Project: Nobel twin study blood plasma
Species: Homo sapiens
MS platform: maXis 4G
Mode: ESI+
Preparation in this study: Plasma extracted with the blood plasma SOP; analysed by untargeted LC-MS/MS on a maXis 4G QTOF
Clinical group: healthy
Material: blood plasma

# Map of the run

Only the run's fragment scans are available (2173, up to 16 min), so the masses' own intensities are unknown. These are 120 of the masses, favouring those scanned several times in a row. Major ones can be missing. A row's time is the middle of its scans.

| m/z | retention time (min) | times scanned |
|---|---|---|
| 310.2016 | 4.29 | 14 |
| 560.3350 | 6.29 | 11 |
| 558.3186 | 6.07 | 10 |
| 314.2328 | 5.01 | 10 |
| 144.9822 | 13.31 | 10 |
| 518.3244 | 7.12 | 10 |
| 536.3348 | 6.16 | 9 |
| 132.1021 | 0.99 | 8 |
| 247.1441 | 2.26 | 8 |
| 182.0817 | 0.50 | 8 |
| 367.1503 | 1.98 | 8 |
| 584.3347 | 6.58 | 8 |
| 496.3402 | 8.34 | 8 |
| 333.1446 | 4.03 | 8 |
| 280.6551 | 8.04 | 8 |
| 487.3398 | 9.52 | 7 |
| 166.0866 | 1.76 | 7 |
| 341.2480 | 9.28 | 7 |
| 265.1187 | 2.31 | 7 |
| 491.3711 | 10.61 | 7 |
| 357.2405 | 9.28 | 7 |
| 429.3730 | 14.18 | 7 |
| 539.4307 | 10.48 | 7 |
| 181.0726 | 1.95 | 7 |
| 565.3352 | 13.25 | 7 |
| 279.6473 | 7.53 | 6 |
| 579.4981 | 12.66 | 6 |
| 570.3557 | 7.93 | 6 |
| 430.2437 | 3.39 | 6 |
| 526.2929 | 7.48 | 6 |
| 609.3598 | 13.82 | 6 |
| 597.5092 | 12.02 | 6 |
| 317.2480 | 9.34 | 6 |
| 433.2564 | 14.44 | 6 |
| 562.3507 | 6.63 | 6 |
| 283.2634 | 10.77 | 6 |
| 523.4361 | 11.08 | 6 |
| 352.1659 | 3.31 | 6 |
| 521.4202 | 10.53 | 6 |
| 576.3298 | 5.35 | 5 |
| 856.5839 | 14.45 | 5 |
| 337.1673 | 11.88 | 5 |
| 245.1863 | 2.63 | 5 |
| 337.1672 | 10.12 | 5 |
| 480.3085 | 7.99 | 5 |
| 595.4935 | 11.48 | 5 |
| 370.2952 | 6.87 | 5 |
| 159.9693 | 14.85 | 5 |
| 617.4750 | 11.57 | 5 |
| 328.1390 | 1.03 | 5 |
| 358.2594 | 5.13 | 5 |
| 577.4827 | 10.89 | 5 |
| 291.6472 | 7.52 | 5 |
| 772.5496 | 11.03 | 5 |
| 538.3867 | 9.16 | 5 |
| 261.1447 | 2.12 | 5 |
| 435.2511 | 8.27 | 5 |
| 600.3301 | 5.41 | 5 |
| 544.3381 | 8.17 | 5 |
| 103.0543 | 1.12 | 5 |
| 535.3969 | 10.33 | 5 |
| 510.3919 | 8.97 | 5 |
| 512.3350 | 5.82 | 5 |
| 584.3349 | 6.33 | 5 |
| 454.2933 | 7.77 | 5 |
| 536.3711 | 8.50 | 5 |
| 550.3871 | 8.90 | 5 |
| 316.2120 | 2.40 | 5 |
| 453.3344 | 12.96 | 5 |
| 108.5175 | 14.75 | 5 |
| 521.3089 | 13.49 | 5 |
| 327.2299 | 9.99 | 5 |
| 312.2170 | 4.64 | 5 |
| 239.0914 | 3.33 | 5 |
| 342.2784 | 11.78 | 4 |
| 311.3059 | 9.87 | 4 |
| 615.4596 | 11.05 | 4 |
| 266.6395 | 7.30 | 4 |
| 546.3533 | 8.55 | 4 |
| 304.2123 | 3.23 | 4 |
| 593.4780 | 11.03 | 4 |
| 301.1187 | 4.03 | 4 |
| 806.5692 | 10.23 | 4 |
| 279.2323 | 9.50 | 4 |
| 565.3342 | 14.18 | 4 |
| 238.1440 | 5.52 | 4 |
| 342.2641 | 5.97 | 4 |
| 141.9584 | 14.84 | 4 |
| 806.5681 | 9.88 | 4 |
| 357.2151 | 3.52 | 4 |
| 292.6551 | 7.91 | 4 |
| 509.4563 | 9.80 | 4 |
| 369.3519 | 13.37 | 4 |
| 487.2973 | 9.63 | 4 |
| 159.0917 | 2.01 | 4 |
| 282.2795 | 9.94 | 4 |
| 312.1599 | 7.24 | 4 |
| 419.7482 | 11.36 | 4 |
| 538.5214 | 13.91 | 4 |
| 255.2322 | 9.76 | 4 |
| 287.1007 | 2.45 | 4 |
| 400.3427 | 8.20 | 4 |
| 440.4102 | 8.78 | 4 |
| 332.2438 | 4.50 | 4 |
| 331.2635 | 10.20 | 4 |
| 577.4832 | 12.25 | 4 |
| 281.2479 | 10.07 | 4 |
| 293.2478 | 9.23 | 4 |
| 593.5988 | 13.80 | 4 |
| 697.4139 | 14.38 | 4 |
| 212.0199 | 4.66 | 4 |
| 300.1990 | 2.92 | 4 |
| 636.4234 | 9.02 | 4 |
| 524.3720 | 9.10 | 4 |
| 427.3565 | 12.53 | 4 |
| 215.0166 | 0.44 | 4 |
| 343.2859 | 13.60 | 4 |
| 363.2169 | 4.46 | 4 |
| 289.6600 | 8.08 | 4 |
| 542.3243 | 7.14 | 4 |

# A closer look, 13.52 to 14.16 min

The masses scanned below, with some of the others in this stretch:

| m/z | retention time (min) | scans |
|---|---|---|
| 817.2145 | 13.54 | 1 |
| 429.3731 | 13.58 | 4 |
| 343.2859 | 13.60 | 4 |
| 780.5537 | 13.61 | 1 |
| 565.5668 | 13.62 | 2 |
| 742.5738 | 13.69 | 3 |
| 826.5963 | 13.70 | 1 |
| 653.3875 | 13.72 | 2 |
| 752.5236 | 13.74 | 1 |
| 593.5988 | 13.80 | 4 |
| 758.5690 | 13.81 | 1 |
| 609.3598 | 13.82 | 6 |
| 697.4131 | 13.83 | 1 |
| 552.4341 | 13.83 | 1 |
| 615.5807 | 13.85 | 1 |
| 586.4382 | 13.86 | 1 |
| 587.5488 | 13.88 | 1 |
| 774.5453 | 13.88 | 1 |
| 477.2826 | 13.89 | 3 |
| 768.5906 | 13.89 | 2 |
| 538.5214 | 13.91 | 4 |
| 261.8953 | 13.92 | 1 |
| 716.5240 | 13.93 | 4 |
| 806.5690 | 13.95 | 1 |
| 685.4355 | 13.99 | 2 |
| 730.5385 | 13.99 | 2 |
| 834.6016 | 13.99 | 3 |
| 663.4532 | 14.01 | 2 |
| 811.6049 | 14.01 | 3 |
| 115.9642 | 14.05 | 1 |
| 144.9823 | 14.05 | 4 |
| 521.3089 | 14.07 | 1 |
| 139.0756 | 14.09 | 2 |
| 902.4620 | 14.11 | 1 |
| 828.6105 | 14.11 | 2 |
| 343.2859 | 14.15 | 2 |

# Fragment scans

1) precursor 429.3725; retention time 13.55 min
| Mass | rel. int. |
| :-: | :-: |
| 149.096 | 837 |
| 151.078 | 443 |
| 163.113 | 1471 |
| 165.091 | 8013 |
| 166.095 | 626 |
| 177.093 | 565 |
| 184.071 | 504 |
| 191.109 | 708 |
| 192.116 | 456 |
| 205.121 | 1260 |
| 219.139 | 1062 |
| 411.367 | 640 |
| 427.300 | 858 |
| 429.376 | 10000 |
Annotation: Fragments with one fitting formula: 165.091 C10H13O2+, 149.096 C10H13O+. Candidate ion formulas, none certain: C29H49O2+ 0.14.

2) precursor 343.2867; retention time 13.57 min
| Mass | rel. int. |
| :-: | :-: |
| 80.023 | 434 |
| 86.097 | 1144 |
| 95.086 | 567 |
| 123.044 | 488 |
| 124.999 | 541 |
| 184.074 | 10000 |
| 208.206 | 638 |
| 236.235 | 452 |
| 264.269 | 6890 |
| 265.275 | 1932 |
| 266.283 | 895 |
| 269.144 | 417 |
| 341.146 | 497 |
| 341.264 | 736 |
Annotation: Fragments with one fitting formula: 95.086 C7H11+, 86.097 C5H12N+.

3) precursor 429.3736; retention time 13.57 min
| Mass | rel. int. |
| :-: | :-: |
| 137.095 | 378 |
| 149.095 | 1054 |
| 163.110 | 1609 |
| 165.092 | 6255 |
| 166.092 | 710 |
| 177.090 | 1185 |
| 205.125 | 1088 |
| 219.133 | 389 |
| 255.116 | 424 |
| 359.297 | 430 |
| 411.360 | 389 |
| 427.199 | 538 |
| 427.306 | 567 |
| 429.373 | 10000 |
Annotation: Ion formula C29H49O2+; adduct and structure open. This scan alone may not settle the call.
Assigned peaks:
m/z 429.373 precursor
m/z 177.090 C11H13O2+
m/z 165.092 C10H13O2+
m/z 137.095 C9H13O+

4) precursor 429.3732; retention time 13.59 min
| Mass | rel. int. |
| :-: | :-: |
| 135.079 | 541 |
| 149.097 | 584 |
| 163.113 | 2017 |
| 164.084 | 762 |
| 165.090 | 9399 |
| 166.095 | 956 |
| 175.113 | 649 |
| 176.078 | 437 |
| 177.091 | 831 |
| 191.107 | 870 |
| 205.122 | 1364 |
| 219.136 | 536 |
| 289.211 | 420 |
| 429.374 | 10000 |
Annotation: Ion formula C29H49O2+; adduct and structure open. This scan alone may not settle the call.

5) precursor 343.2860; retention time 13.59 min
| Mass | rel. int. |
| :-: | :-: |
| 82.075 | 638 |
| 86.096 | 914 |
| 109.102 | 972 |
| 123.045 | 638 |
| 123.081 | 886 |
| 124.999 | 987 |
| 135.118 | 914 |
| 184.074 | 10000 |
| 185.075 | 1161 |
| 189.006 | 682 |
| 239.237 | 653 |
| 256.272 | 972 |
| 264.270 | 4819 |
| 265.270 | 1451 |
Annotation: Fragments with one fitting formula: 123.081 C8H11O+, 109.102 C8H13+, 86.096 C5H12N+.

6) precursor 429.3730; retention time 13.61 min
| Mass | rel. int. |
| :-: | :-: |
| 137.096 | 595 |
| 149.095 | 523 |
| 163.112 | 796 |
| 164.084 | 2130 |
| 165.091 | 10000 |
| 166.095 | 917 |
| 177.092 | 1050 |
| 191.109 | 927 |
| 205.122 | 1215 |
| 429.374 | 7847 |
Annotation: Likely formula C29H48O2 ([M+H]+, ion C29H49O2+). Likely class: Prenol lipids.
Assigned peaks:
m/z 429.374 precursor
m/z 205.122 C13H17O2+
m/z 177.092 C11H13O2+
m/z 165.091 C10H13O2+
m/z 164.084 C10H12O2+•
m/z 163.112 C11H15O+
m/z 149.095 C10H13O+
m/z 137.096 C9H13O+

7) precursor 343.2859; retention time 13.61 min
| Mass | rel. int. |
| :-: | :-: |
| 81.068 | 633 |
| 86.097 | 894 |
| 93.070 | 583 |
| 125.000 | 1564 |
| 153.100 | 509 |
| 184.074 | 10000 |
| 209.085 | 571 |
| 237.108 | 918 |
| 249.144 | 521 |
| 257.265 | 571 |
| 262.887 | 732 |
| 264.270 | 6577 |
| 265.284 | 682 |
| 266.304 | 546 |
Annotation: Fragments with one fitting formula: 93.070 C7H9+, 86.097 C5H12N+.

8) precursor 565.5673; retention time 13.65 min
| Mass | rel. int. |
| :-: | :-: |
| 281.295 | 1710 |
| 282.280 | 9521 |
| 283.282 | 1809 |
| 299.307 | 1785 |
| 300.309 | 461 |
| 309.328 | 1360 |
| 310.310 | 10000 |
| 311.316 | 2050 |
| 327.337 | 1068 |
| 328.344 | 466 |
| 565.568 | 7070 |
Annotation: [M+H]+ of C36H72N2O2; probably N-[2-(hexadecanoylamino)ethyl]octadecanamide, CCCCCCCCCCCCCCCCCC(=O)NCCNC(=O)CCCCCCCCCCCCCCC or a near isomer.
Assigned peaks:
m/z 565.568 precursor
m/z 327.337 C20H43N2O+
m/z 310.310 C20H40NO+
m/z 282.280 C18H36NO+
m/z 281.295 C18H37N2+

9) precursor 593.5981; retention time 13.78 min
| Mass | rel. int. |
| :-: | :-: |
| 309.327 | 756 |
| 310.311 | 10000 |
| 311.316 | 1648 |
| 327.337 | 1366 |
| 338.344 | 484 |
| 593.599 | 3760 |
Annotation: Tentatively CCCCCCCCCCCCCCCCCC(=O)NCCNC(=O)CCCCCCCCCCCCCCCCC or a related isomer (C38H76N2O2, [M+H]+). This scan alone may not settle the call.
Assigned peaks:
m/z 593.599 precursor
m/z 327.337 C20H43N2O+
m/z 310.311 C20H40NO+
m/z 309.327 C20H41N2+

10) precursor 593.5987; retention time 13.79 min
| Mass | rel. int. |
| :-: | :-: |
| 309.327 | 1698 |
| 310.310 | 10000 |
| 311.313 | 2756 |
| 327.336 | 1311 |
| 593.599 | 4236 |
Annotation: Tentatively CCCCCCCCCCCCCCCCCC(=O)NCCNC(=O)CCCCCCCCCCCCCCCCC or a related isomer (C38H76N2O2, [M+H]+). This scan alone may not settle the call.
Assigned peaks:
m/z 593.599 precursor
m/z 310.310 C20H40NO+
m/z 309.327 C20H41N2+

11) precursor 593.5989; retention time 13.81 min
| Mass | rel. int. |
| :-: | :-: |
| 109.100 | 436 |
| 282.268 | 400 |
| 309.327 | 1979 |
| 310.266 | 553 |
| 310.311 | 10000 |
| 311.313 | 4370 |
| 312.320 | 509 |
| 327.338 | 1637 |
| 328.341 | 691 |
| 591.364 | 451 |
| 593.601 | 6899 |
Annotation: Tentatively CCCCCCCCCCCCCCCCCC(=O)NCCNC(=O)CCCCCCCCCCCCCCCCC or a related isomer (C38H76N2O2, [M+H]+). This scan alone may not settle the call.
Assigned peaks:
m/z 593.601 precursor
m/z 327.338 C20H43N2O+
m/z 310.311 C20H40NO+
m/z 309.327 C20H41N2+

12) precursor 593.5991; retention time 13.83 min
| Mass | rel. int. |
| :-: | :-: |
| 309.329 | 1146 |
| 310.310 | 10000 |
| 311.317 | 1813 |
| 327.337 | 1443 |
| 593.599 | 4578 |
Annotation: [M+H]+ of C38H76N2O2; probably CCCCCCCCCCCCCCCCCC(=O)NCCNC(=O)CCCCCCCCCCCCCCCCC or a near isomer. Likely class: Fatty Acyls.
Assigned peaks:
m/z 593.599 precursor
m/z 327.337 C20H43N2O+
m/z 310.310 C20H40NO+

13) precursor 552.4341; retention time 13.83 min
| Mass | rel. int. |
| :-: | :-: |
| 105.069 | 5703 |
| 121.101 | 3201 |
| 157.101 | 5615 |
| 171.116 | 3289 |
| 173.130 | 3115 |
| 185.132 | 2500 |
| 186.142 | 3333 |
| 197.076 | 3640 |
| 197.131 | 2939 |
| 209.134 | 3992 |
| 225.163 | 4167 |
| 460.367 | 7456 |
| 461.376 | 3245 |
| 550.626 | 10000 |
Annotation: Fragments with one fitting formula: 171.116 C13H15+, 157.101 C12H13+, 121.101 C9H13+.

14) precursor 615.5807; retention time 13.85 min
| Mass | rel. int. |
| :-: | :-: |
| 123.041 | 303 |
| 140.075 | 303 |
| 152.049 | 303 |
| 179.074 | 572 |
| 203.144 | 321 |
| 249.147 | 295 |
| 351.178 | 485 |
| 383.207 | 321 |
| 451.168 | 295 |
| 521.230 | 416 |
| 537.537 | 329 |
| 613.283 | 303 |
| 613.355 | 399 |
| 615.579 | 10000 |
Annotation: Elutes with scan 12, and the two masses fit one molecule, C38H76N2O2, as [M+H]+ there and [M+Na]+ here. The ion is then C38H76N2NaO2+.

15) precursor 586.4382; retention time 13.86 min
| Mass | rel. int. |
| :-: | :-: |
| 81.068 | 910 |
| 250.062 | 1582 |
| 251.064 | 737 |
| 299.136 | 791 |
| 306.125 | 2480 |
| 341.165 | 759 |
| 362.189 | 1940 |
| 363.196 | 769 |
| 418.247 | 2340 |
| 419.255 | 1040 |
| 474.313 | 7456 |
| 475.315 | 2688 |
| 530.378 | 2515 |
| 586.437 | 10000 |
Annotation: Tentative composition C38H56N3O2+. This scan alone may not settle the call.

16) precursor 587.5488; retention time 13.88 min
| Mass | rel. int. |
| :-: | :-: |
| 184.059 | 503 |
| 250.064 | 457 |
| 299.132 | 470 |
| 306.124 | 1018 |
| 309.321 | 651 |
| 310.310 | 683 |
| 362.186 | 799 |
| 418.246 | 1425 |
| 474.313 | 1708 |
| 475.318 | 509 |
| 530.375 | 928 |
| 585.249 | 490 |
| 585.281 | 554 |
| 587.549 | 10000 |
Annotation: Tentative composition C36H72N2NaO2+. This ion alone may not settle the call.

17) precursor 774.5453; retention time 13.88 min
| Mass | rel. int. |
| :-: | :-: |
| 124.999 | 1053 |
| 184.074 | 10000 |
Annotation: Tentative composition C45H77NO7P+. This scan alone may not settle the call.
Assigned peaks:
m/z 184.074 C5H15NO4P+
m/z 124.999 C2H6O4P+

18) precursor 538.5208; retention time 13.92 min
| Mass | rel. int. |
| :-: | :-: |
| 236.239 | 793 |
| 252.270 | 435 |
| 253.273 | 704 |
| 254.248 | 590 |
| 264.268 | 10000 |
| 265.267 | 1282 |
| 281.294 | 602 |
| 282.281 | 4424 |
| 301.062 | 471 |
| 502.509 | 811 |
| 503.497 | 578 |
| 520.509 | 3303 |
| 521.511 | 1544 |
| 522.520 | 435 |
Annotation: A weak lead: Cer 34:1;O2, C34H67NO3, [M+H]+. This scan alone may not settle the call.
Assigned peaks:
m/z 520.509 C34H66NO2+ (H2O lost)
m/z 264.268 C18H34N+
m/z 254.248 C16H32NO+

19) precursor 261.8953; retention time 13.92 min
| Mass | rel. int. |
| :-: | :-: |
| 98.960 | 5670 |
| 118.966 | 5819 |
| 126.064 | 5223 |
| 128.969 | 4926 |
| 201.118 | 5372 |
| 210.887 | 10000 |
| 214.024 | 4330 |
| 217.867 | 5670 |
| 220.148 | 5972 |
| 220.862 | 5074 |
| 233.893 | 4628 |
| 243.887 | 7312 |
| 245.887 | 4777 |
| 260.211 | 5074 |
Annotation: Likely inorganic or metal-containing ion.

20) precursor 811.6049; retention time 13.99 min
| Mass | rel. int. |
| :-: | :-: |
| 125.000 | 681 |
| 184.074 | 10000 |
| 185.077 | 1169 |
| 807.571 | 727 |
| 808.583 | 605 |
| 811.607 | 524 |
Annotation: [M+H]+ of PC 38:4, C46H84NO8P. What was isolated is the M+1 isotope of that ion.

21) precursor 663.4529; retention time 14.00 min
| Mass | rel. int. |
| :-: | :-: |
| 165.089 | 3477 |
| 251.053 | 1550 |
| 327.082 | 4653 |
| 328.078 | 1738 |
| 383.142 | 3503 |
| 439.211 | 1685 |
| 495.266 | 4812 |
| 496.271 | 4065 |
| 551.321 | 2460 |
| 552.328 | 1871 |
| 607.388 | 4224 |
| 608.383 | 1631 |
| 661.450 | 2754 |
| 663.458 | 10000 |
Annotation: Likely formula C42H63O4P ([M+H]+, ion C42H64O4P+).

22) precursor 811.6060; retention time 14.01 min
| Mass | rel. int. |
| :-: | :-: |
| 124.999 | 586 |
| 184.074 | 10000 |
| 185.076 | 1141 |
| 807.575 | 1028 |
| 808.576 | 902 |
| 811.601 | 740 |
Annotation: Probably PC 38:4, C46H84NO8P, as [M+H]+. What was isolated is the M+1 isotope of that ion.

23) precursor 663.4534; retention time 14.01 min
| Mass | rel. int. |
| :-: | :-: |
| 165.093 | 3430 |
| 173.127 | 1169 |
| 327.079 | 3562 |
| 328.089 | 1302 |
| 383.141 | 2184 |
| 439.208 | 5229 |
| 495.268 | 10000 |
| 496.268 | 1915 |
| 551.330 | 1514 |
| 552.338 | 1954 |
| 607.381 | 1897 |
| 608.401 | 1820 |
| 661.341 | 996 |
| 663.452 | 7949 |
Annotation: Likely formula C42H63O4P ([M+H]+, ion C42H64O4P+). Likely class: Organic phosphoric acids and derivatives.
Structure candidates for C42H63O4P [M+H]+, most likely first:
Tris(2,4-di-tert-butylphenyl)phosphate, CC(C)(C)c1ccc(OP(=O)(Oc2ccc(C(C)(C)C)cc2C(C)(C)C)Oc2ccc(C(C)(C)C)cc2C(C)(C)C)c(C(C)(C)C)c1 20%
tris(2,6-ditert-butylphenyl) phosphate, CC(C)(C)c1cccc(C(C)(C)C)c1OP(=O)(Oc1c(C(C)(C)C)cccc1C(C)(C)C)Oc1c(C(C)(C)C)cccc1C(C)(C)C 5%
something else 75%
Assigned peaks:
m/z 663.452 precursor
m/z 608.401 C38H57O4P+•
m/z 552.338 C34H49O4P+•
m/z 551.330 C34H48O4P+ (C8H16 lost)
m/z 495.268 C30H40O4P+ (C12H24 lost)
m/z 383.141 C22H24O4P+
m/z 327.079 C18H16O4P+

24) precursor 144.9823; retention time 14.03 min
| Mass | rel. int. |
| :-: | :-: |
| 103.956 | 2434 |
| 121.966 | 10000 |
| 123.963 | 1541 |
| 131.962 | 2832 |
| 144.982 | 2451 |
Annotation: Likely inorganic or metal-containing ion.

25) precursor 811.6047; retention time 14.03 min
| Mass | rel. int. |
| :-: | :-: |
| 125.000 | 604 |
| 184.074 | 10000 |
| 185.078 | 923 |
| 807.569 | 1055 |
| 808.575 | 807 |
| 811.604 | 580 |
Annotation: [M+H]+ of PC 38:4, C46H84NO8P. What was isolated is the M+1 isotope of that ion.

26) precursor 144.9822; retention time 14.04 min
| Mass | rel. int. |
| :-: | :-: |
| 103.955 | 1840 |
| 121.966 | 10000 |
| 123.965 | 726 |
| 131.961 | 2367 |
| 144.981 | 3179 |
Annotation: Probably not a sample metabolite as such: iron adduct ion, FeC3H7NO2+. This scan alone may not settle the call.

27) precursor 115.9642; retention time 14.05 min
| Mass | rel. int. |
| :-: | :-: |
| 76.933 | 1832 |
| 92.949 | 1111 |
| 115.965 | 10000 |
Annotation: Likely inorganic or metal-containing ion. This scan alone may not settle the call.

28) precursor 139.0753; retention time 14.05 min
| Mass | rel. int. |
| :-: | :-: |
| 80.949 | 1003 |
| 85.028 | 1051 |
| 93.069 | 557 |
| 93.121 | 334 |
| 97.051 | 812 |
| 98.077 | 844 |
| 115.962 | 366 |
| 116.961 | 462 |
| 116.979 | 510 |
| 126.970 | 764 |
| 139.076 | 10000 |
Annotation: Likely formula C8H10O2 ([M+H]+, ion C8H11O2+).

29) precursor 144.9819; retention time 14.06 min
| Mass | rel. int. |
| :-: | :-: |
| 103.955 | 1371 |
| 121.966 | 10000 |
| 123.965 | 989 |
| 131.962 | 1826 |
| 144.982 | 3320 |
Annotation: Likely inorganic or metal-containing ion.

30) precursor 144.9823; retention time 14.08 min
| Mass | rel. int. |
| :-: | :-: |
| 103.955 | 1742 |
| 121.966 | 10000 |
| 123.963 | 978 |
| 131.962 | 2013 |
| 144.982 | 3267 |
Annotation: Likely inorganic or metal-containing ion. This scan alone may not settle the call.

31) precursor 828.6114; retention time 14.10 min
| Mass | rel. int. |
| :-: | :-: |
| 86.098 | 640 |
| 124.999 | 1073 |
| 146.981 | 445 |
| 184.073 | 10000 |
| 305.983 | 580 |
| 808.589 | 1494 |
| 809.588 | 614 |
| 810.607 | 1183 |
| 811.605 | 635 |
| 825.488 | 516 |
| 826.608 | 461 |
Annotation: Tentative composition C46H87NO9P+. This ion alone may not settle the call.
Assigned peaks:
m/z 184.073 C5H15NO4P+
m/z 124.999 C2H6O4P+

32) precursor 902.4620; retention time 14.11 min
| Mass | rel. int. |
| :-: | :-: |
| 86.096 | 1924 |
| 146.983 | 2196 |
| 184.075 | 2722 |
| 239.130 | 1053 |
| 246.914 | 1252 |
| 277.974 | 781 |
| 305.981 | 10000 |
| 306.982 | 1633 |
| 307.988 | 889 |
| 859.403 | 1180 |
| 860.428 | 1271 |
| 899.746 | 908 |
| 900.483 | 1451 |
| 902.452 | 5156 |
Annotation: Fragments with one fitting formula: 86.096 C5H12N+.

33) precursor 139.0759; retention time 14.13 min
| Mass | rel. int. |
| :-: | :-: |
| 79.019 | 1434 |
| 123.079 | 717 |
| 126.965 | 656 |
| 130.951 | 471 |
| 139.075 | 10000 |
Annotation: Tentative composition C8H11O2+. This scan alone may not settle the call.

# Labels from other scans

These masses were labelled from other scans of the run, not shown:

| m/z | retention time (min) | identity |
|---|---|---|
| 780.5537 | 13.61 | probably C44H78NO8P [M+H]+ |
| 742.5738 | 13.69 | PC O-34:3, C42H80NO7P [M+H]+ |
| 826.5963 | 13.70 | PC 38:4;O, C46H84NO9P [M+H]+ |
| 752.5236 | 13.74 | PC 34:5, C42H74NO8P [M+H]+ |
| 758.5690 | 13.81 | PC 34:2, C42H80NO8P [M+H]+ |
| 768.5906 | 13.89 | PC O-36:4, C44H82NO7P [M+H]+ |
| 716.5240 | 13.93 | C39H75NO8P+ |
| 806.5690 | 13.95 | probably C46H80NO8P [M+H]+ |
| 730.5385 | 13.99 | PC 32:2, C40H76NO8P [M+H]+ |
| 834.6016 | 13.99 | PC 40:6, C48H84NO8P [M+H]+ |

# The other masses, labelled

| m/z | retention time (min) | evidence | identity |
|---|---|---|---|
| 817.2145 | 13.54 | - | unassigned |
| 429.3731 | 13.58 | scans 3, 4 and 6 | probably C29H48O2 [M+H]+ |
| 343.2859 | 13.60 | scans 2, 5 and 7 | unassigned |
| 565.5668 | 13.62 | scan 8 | likely N-[2-(hexadecanoylamino)ethyl]octadecanamide or an isomer, C36H72N2O2 [M+H]+, usually a lab contaminant |
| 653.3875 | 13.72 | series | likely an ethoxylated polymer, in a series with steps of C2H4O |
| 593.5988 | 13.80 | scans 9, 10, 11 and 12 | likely CCCCCCCCCCCCCCCCCC(=O)NCCNC(=O)CCCCCCCCCCCCCCCCC or an isomer, C38H76N2O2 [M+H]+, usually a lab contaminant |
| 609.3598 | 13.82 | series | likely an ethoxylated polymer, in a series with steps of C2H4O |
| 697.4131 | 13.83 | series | likely an ethoxylated polymer, in a series with steps of C2H4O |
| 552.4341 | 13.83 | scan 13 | unassigned |
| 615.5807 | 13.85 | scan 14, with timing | probably [M+Na]+ of the molecule that gives 593.5988 (C38H76N2O2), usually a lab contaminant |
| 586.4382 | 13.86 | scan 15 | tentatively C38H56N3O2+ |
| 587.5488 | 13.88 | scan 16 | tentatively C36H72N2NaO2+ |
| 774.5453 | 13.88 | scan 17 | tentatively C45H77NO7P+ |
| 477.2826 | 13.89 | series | likely an ethoxylated polymer, in a series with steps of C2H4O |
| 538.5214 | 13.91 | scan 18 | tentatively Cer 34:1;O2, C34H67NO3 [M+H]+ |
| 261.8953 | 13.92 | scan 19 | probably an inorganic or metal-containing ion |
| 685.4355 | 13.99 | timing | probably [M+Na]+ of the molecule that gives 663.4532 (C42H63O4P) |
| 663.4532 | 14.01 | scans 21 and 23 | probably C42H63O4P [M+H]+ |
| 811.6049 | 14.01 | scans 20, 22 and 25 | perhaps an isotope peak of C46H85NO8P+ |
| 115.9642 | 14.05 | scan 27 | probably an inorganic or metal-containing ion |
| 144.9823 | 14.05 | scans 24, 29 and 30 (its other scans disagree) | probably an inorganic or metal-containing ion |
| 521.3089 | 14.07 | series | likely an ethoxylated polymer, in a series with steps of C2H4O |
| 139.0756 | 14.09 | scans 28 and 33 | probably C8H10O2 [M+H]+ |
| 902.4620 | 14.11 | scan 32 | unassigned |
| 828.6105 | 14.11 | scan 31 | tentatively C46H87NO9P+ |
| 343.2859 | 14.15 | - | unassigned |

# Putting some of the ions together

- At 13.80 min, 2 masses probably come from one molecule, likely CCCCCCCCCCCCCCCCCC(=O)NCCNC(=O)CCCCCCCCCCCCCCCCC or an isomer (C38H76N2O2), usually a lab contaminant: 593.5988 [M+H]+ and 615.5807 [M+Na]+.
- At 14.01 min, 2 masses probably come from one molecule, C42H63O4P: 663.4532 [M+H]+ and 685.4355 [M+Na]+.